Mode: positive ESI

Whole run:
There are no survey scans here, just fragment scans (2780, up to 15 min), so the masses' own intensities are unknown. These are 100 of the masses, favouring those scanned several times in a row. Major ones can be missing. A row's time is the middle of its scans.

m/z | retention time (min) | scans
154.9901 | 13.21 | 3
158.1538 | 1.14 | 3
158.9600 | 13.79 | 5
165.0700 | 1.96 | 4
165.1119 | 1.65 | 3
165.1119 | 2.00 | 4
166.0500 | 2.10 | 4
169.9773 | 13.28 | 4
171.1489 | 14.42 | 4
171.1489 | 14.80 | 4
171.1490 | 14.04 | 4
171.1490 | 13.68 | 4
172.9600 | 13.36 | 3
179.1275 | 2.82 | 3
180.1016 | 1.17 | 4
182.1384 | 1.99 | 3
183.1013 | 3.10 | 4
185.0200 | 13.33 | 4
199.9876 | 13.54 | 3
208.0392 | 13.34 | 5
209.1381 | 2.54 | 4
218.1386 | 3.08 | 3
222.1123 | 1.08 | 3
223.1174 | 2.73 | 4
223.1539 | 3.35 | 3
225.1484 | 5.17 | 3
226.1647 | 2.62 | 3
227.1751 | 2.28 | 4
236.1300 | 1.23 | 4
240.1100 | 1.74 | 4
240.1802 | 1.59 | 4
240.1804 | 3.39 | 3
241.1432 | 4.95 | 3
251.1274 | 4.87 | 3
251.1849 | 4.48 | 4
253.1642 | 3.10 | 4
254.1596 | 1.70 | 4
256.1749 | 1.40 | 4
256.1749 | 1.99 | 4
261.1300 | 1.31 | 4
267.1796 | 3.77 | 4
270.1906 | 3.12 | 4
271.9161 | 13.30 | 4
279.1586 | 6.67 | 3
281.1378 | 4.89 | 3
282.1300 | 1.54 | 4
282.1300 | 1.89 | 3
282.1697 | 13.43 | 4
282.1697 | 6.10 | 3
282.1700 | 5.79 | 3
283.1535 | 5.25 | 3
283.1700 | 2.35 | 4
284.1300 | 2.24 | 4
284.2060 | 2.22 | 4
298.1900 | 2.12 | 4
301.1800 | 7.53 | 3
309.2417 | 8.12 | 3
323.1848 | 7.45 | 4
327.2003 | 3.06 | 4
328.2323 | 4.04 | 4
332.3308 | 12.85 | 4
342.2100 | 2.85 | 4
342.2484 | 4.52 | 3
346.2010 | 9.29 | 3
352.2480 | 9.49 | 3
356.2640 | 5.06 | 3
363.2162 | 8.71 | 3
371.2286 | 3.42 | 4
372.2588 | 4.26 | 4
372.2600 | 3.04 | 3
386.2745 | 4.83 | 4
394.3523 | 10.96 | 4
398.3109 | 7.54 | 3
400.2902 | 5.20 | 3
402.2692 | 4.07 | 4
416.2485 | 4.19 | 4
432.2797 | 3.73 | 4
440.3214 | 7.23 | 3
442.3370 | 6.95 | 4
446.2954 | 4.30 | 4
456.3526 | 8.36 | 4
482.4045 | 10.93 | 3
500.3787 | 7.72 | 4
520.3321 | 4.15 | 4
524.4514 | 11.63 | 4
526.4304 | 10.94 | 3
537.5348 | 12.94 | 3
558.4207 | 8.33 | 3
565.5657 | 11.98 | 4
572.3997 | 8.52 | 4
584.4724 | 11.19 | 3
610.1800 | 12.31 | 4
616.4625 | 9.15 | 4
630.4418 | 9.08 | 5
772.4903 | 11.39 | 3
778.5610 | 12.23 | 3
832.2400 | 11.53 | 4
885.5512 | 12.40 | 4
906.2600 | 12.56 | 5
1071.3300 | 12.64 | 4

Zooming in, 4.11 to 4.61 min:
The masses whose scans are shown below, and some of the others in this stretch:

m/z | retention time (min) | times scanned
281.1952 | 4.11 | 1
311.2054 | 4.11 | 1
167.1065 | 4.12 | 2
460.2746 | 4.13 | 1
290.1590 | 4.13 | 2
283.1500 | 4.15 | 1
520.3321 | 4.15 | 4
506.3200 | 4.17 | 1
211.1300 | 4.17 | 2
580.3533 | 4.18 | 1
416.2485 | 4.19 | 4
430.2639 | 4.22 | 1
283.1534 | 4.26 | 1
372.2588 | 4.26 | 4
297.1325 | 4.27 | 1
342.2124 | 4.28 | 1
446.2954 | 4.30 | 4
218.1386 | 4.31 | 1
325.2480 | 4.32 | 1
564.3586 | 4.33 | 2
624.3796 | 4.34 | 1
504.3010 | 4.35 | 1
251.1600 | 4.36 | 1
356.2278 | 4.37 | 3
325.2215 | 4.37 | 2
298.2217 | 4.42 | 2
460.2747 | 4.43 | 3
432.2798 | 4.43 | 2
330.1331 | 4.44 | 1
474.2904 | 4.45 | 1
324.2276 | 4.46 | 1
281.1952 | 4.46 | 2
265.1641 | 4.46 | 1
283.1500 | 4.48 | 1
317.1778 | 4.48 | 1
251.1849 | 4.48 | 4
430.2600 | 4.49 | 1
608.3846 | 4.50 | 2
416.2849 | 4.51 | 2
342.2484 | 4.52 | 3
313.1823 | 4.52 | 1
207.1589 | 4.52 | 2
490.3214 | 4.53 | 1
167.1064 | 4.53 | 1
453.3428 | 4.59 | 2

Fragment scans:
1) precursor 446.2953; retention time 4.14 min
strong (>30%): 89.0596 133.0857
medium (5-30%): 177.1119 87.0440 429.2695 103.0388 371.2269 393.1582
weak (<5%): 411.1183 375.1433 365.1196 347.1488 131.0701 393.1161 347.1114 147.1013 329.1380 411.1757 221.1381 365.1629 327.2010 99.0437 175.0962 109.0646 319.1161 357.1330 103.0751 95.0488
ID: Likely formula C19H40O10 ([M+NH4]+, ion C19H44NO10+). (p = 0.97).
Ranked candidates for C19H40O10 [M+NH4]+:
  nonaethylene glycol monomethyl ether, COCCOCCOCCOCCOCCOCCOCCOCCOCCO: 12%
  CC(O)COCCOCCOCCOCCOCCOCCOCCOCCO: 3%
  other: 85%
Peaks:
  87.0440 = C4H7O2+
  89.0596 = C4H9O2+
  103.0388 = C4H7O3+
  177.1119 = C8H17O4+
  371.2269 = C16H35O9+ (loss of C3H9NO)
  429.2695 = C19H41O10+ (loss of NH3)

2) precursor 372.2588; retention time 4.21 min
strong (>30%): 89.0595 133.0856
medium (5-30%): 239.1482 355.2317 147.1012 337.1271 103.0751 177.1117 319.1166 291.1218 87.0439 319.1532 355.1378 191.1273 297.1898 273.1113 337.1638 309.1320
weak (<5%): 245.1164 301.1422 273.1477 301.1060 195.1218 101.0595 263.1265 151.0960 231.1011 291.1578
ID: Likely formula C16H34O8 ([M+NH4]+, ion C16H38NO8+). (p = 0.96).
Ranked candidates for C16H34O8 [M+NH4]+:
  CC(CO)OCC(C)OCCOCCOCCOCCOCCO (in silico): 10%
  CC(O)COC(C)COCCOCCOCCOCCOCCO (in silico): 6%
  other: 84%
Peaks:
  87.0439 = C4H7O2+
  89.0595 = C4H9O2+
  103.0751 = C5H11O2+
  147.1012 = C7H15O3+
  177.1117 = C8H17O4+
  191.1273 = C9H19O4+
  239.1482 = C10H23O6+
  297.1898 = C13H29O7+ (loss of C3H9NO)
  355.2317 = C16H35O8+ (loss of NH3)

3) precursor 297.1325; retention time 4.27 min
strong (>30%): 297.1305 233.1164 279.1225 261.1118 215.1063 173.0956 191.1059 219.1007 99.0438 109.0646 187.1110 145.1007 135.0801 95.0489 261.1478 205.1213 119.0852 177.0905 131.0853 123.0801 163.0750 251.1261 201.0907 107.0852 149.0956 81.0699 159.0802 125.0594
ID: Level 3: related to the [M+H-H2O]+ ion of artemisinin, CC1CCC2C(C)C(=O)OC3OC4(C)CCC1C32OO4, with +O2 (+31.9898 Da). Ion formula C15H21O6+. Treat the relationship as a lead only.
Peaks:
  81.0699 = C6H9+
  95.0489 = C6H7O+
  99.0438 = C5H7O2+
  107.0852 = C8H11+
  109.0646 = C7H9O+
  119.0852 = C9H11+
  123.0801 = C8H11O+
  125.0594 = C7H9O2+
  131.0853 = C10H11+
  135.0801 = C9H11O+
  149.0956 = C10H13O+
  159.0802 = C11H11O+
  163.0750 = C10H11O2+
  173.0956 = C12H13O+
  177.0905 = C11H13O2+
  187.1110 = C13H15O+
  191.1059 = C12H15O2+
  205.1213 = C13H17O2+ (loss of C2H4O4)
  215.1063 = C14H15O2+
  219.1007 = C13H15O3+ (loss of C2H6O3)
  233.1164 = C14H17O3+ (loss of CH2O2 + H2O)
  261.1118 = C15H17O4+ (loss of 2 H2O)
  279.1225 = C15H19O5+ (loss of H2O)
  297.1305 = precursor

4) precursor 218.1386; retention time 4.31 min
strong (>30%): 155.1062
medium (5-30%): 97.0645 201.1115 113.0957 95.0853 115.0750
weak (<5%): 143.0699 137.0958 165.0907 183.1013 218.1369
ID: Ion formula C10H20NO4+; adduct and structure open. (p = 1.00).
Peaks:
  95.0853 = C7H11+
  97.0645 = C6H9O+
  113.0957 = C7H13O+
  115.0750 = C6H11O2+
  143.0699 = C7H11O3+ (loss of C3H9NO)
  155.1062 = C9H15O2+ (loss of CH5NO2)
  201.1115 = C10H17O4+ (loss of NH3)
  218.1369 = precursor

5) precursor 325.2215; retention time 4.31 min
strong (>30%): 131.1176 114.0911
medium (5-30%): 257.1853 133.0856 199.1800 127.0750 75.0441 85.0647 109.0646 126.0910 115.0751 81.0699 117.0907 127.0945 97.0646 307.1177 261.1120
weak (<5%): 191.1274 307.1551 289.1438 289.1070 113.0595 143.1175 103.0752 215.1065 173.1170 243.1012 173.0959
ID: Tentative composition C15H33O7+. This scan alone may not settle the call. Much of the strong signal is not assigned to this ion.

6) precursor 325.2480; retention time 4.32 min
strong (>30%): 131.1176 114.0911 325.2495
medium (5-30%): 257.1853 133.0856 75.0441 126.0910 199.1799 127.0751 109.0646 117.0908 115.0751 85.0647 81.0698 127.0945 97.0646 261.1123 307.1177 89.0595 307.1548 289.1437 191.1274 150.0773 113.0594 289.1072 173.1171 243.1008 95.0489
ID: Ion formula C18H33N2O3+; adduct and structure open. (p = 1.00).
Peaks:
  75.0441 = C3H7O2+
  81.0698 = C6H9+
  85.0647 = C5H9O+
  95.0489 = C6H7O+
  97.0646 = C6H9O+
  109.0646 = C7H9O+
  113.0594 = C6H9O2+
  114.0911 = C6H12NO+
  115.0751 = C6H11O2+
  117.0908 = C6H13O2+
  126.0910 = C7H12NO+
  127.0751 = C7H11O2+
  131.1176 = C6H15N2O+
  173.1171 = C9H17O3+
  199.1799 = C11H23N2O+
  257.1853 = C13H25N2O3+ (loss of C5H8)
  325.2495 = precursor

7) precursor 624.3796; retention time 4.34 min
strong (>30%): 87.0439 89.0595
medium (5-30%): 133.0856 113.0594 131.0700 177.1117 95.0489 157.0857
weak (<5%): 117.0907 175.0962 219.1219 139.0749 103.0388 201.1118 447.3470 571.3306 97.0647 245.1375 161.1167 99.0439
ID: Small ions: 157.0857 C8H13O3+, 131.0700 C6H11O3+, 113.0594 C6H9O2+, 95.0489 C6H7O+, 89.0595 C4H9O2+, 87.0439 C4H7O2+. No confident formula. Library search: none.

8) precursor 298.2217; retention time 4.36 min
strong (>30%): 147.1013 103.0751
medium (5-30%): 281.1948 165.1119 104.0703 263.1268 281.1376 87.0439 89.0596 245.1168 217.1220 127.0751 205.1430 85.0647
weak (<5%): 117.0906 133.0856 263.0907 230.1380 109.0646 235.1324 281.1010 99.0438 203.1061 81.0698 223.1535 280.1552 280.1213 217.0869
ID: Likely formula C13H28O6 ([M+NH4]+, ion C13H32NO6+). (p = 0.96). Likely class: Organooxygen compounds.
Peaks:
  85.0647 = C5H9O+
  87.0439 = C4H7O2+
  89.0596 = C4H9O2+
  103.0751 = C5H11O2+
  117.0906 = C6H13O2+
  127.0751 = C7H11O2+
  147.1013 = C7H15O3+
  165.1119 = C7H17O4+
  205.1430 = C10H21O4+
  281.1948 = C13H29O6+ (loss of NH3)

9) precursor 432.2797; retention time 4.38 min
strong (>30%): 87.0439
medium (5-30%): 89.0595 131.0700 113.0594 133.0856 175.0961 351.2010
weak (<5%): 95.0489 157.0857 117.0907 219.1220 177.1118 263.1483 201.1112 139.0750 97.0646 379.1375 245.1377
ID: Likely Nonaethylene glycol, OCCOCCOCCOCCOCCOCCOCCOCCOCCO (C18H38O10, [M+NH4]+). (p = 0.79).
Ranked candidates for C18H38O10 [M+NH4]+:
  Nonaethylene glycol, OCCOCCOCCOCCOCCOCCOCCOCCOCCO: 79%
  other: 21%
Peaks:
  87.0439 = C4H7O2+
  89.0595 = C4H9O2+ (piece *CCOCCO)
  95.0489 = C6H7O+
  113.0594 = C6H9O2+
  131.0700 = C6H11O3+
  157.0857 = C8H13O3+
  175.0961 = C8H15O4+
  351.2010 = C16H31O8+

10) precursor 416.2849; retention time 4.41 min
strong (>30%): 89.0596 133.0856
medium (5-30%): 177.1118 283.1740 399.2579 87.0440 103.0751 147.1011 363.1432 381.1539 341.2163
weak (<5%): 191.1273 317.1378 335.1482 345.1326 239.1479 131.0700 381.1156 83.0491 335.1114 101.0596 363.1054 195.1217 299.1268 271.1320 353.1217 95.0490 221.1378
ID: Likely formula C18H38O9 ([M+NH4]+, ion C18H42NO9+). (p = 0.99).
Peaks:
  87.0440 = C4H7O2+
  89.0596 = C4H9O2+
  103.0751 = C5H11O2+
  147.1011 = C7H15O3+
  177.1118 = C8H17O4+
  191.1273 = C9H19O4+
  283.1740 = C12H27O7+
  341.2163 = C15H33O8+ (loss of C3H9NO)
  399.2579 = C18H39O9+ (loss of NH3)

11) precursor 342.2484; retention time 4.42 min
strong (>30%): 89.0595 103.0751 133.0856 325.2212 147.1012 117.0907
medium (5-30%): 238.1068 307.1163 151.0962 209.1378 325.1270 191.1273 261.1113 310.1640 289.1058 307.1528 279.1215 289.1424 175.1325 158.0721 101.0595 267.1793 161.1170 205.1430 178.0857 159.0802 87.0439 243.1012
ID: Likely formula C15H32O7 ([M+NH4]+, ion C15H36NO7+). (p = 0.92).
Peaks:
  87.0439 = C4H7O2+
  89.0595 = C4H9O2+
  101.0595 = C5H9O2+
  103.0751 = C5H11O2+
  117.0907 = C6H13O2+
  147.1012 = C7H15O3+
  151.0962 = C6H15O4+
  159.0802 = C11H11O+
  161.1170 = C8H17O3+
  175.1325 = C9H19O3+
  209.1378 = C9H21O5+
  267.1793 = C12H27O6+ (loss of C3H9NO)
  325.2212 = C15H33O7+ (loss of NH3)

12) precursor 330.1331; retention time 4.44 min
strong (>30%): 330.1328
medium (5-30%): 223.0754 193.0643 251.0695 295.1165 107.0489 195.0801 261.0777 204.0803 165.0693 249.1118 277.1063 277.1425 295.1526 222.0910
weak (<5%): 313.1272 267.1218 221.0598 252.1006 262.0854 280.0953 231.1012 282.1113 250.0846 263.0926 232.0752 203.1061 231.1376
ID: Likely formula C18H19NO5 ([M+H]+, ion C18H20NO5+). (p = 0.79).
Ranked candidates for C18H19NO5 [M+H]+:
  COC1C=CC23c4cc5c(cc4C(=O)CC2(O)CNC3C1)OCO5: 14%
  other: 86%
Peaks:
  107.0489 = C7H7O+
  165.0693 = C13H9+
  193.0643 = C14H9O+
  195.0801 = C14H11O+
  203.1061 = C13H15O2+
  204.0803 = C15H10N+
  221.0598 = C15H9O2+
  222.0910 = C15H12NO+
  223.0754 = C15H11O2+
  231.1012 = C14H15O3+ (loss of C4H5NO2)
  231.1376 = C15H19O2+ (loss of C3HNO3)
  232.0752 = C16H10NO+
  249.1118 = C14H17O4+ (loss of C4H3NO)
  251.0695 = C16H11O3+
  252.1006 = C16H14NO2+ (loss of C2H6O3)
  261.0777 = C17H11NO2+•
  262.0854 = C17H12NO2+
  263.0926 = C17H13NO2+•
  277.1063 = C15H17O5+ (loss of C3H3N)
  280.0953 = C17H14NO3+
  282.1113 = C17H16NO3+ (loss of CH4O2)
  330.1328 = precursor

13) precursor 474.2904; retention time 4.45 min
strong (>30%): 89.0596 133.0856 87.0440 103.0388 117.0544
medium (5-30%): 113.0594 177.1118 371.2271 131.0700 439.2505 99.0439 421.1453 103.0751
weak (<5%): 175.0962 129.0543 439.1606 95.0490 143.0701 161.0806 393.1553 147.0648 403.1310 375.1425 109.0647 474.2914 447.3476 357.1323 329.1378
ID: Likely formula C20H40O11 ([M+NH4]+, ion C20H44NO11+). (p = 0.96).
Peaks:
  87.0440 = C4H7O2+
  89.0596 = C4H9O2+
  95.0490 = C6H7O+
  99.0439 = C5H7O2+
  103.0388 = C4H7O3+
  103.0751 = C5H11O2+
  109.0647 = C7H9O+
  113.0594 = C6H9O2+
  117.0544 = C5H9O3+
  129.0543 = C6H9O3+
  131.0700 = C6H11O3+
  143.0701 = C7H11O3+
  147.0648 = C6H11O4+
  161.0806 = C7H13O4+
  175.0962 = C8H15O4+
  177.1118 = C8H17O4+
  371.2271 = C16H35O9+
  474.2914 = precursor

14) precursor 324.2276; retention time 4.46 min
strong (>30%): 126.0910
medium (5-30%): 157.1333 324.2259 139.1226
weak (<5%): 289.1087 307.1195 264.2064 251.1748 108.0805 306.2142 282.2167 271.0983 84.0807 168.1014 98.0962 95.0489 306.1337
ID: Likely formula C17H29N3O3 ([M+H]+, ion C17H30N3O3+). (p = 0.73).
Peaks:
  126.0910 = C7H12NO+
  139.1226 = C8H15N2+
  157.1333 = C8H17N2O+
  324.2259 = precursor

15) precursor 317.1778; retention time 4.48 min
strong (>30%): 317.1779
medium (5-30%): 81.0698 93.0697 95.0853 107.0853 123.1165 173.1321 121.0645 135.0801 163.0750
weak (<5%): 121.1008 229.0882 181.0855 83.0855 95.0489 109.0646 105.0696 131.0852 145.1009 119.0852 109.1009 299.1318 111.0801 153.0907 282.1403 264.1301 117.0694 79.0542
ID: Formula candidates: C16H29O4S+ 0.52. If right, neutral C16H28O4S, [M+H]+. Under C16H29O4S+: assigned ions: 229.0882 C11H17O3S+, 181.0855 C10H13O3+, 173.1321 C13H17+, 163.0750 C10H11O2+, 153.0907 C9H13O2+, 135.0801 C9H11O+, 131.0852 C10H11+, 123.1165 C9H15+, 121.0645 C8H9O+, 119.0852 C9H11+, 117.0694 C9H9+, 111.0801 C7H11O+, 109.1009 C8H13+, 109.0646 C7H9O+, 107.0853 C8H11+, 105.0696 C8H9+, 95.0853 C7H11+, 95.0489 C6H7O+, 93.0697 C7H9+, 83.0855 C6H11+, 81.0698 C6H9+, 79.0542 C6H7+. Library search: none.

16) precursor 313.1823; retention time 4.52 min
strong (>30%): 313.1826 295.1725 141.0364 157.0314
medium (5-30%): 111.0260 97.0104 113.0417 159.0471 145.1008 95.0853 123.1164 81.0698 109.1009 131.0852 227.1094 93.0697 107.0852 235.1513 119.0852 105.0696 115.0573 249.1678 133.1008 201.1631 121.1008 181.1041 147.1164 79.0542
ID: Tentative composition C17H29O3S+. (p = 0.85).
Peaks:
  79.0542 = C6H7+
  81.0698 = C6H9+
  93.0697 = C7H9+
  95.0853 = C7H11+
  97.0104 = C5H5S+
  105.0696 = C8H9+
  107.0852 = C8H11+
  109.1009 = C8H13+
  111.0260 = C6H7S+
  113.0417 = C6H9S+
  115.0573 = C6H11S+
  119.0852 = C9H11+
  123.1164 = C9H15+
  131.0852 = C10H11+
  141.0364 = C7H9OS+
  157.0314 = C7H9O2S+
  159.0471 = C7H11O2S+
  181.1041 = C11H17S+
  201.1631 = C15H21+
  227.1094 = C12H19O2S+ (loss of C5H10O)
  235.1513 = C15H23S+ (loss of C2H6O3)
  295.1725 = C17H27O2S+ (loss of H2O)
  313.1826 = precursor

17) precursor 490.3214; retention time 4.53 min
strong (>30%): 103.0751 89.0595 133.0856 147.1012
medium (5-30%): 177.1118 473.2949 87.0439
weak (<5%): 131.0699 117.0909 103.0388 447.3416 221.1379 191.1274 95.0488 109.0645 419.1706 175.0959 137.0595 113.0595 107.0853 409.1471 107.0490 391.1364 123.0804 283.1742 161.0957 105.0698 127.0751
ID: Likely COCCOCCOCCOCCOCCOCCOCCOCCOCCOCCO (C21H44O11, [M+NH4]+). (p = 0.75).
Ranked candidates for C21H44O11 [M+NH4]+:
  COCCOCCOCCOCCOCCOCCOCCOCCOCCOCCO: 75%
  other: 25%
Peaks:
  87.0439 = C4H7O2+
  89.0595 = C4H9O2+
  103.0751 = C5H11O2+ (piece *CCOCCOC)
  147.1012 = C7H15O3+ (piece *CCOCCOCCOC)
  177.1118 = C8H17O4+
  473.2949 = C21H45O11+ (loss of NH3)

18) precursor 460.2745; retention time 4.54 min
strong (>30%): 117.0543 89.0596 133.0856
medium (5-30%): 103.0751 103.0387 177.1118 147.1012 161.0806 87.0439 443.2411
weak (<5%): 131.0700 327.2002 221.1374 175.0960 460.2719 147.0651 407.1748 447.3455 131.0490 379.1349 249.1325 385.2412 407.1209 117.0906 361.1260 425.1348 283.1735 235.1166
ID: Likely COC(=O)COCCOCCOCCOCCOCCOCCOCCOCCO (C19H38O11, [M+NH4]+). (p = 0.72).
Ranked candidates for C19H38O11 [M+NH4]+:
  COC(=O)COCCOCCOCCOCCOCCOCCOCCOCCO: 72%
  O=C(O)CCOCCOCCOCCOCCOCCOCCOCCOCCO: 5%
  other: 23%
Peaks:
  87.0439 = C4H7O2+
  89.0596 = C4H9O2+ (piece *CCOCCO)
  103.0387 = C4H7O3+
  103.0751 = C5H11O2+
  117.0543 = C5H9O3+
  147.1012 = C7H15O3+
  161.0806 = C7H13O4+
  177.1118 = C8H17O4+ (piece *CCOCCOCCOCCO)
  460.2719 = precursor

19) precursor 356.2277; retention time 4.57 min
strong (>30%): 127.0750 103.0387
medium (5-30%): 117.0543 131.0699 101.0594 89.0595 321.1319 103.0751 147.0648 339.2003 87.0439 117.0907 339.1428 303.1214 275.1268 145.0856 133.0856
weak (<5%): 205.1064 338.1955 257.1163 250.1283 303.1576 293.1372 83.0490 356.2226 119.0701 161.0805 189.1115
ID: Likely formula C15H30O8 ([M+NH4]+, ion C15H34NO8+). (p = 0.79).
Peaks:
  83.0490 = C5H7O+
  87.0439 = C4H7O2+
  89.0595 = C4H9O2+
  101.0594 = C5H9O2+
  103.0387 = C4H7O3+
  103.0751 = C5H11O2+
  117.0543 = C5H9O3+
  117.0907 = C6H13O2+
  119.0701 = C5H11O3+
  127.0750 = C7H11O2+
  131.0699 = C6H11O3+
  147.0648 = C6H11O4+
  339.2003 = C15H31O8+ (loss of NH3)

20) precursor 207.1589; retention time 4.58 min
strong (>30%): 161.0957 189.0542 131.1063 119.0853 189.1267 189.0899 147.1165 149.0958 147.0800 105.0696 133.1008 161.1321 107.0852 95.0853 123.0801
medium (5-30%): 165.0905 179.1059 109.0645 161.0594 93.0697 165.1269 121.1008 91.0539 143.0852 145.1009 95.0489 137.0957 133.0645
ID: Likely formula C10H22O4 ([M+H]+, ion C10H23O4+).

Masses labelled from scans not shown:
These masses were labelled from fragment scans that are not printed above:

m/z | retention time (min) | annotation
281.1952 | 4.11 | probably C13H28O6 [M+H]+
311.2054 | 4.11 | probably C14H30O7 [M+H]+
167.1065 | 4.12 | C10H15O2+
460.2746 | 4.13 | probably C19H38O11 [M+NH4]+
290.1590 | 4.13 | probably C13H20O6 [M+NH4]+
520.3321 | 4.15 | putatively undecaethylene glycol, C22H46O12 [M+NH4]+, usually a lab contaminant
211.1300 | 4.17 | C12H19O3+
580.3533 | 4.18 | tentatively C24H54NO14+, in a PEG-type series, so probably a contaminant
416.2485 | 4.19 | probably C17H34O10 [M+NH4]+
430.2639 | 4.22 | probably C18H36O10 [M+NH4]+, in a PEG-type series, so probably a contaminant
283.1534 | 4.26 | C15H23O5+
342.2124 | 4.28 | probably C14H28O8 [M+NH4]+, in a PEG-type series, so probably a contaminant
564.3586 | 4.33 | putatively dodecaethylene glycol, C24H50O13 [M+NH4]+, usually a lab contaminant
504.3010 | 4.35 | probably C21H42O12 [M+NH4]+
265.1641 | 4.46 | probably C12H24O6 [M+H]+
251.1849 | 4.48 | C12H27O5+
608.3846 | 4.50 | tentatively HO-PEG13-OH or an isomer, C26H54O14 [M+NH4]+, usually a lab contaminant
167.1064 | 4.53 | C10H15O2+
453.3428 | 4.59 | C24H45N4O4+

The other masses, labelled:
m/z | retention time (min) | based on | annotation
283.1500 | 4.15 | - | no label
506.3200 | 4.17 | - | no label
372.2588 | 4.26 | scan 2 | probably C16H34O8 [M+NH4]+, in a PEG-type series, so probably a contaminant
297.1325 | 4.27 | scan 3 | C15H21O6+
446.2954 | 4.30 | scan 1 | probably C19H40O10 [M+NH4]+, in a PEG-type series, so probably a contaminant
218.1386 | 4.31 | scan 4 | C10H20NO4+
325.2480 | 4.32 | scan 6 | C18H33N2O3+
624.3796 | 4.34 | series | likely a PEG-type polymer or detergent, one of a series with steps of C2H4O
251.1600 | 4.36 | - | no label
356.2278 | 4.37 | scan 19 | probably C15H30O8 [M+NH4]+
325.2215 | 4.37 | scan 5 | tentatively C15H33O7+ (the spectrum may be mixed)
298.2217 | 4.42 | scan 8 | probably C13H28O6 [M+NH4]+, in a PEG-type series, so probably a contaminant
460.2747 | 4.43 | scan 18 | likely COC(=O)COCCOCCOCCOCCOCCOCCOCCOCCO, C19H38O11 [M+NH4]+, usually a lab contaminant
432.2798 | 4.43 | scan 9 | likely Nonaethylene glycol, C18H38O10 [M+NH4]+, usually a lab contaminant
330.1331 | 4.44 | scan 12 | probably C18H19NO5 [M+H]+
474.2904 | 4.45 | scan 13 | probably C20H40O11 [M+NH4]+, in a PEG-type series, so probably a contaminant
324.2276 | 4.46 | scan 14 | probably C17H29N3O3 [M+H]+
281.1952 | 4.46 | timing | probably [M+H]+ of the molecule that gives 298.2217 (C13H28O6), in a PEG-type series, so probably a contaminant
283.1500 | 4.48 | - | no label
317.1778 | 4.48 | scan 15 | no label
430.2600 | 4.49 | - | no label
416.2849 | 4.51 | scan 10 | probably C18H38O9 [M+NH4]+, in a PEG-type series, so probably a contaminant
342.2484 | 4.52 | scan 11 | probably C15H32O7 [M+NH4]+, in a PEG-type series, so probably a contaminant
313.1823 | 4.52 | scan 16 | tentatively C17H29O3S+
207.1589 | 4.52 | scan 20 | probably C10H22O4 [M+H]+
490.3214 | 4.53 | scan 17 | likely COCCOCCOCCOCCOCCOCCOCCOCCOCCOCCO, C21H44O11 [M+NH4]+, usually a lab contaminant

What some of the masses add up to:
- At 4.42 min, 2 masses probably come from one molecule, C13H28O6, in a PEG-type series, so probably a contaminant: 298.2217 [M+NH4]+ and 281.1952 [M+H]+.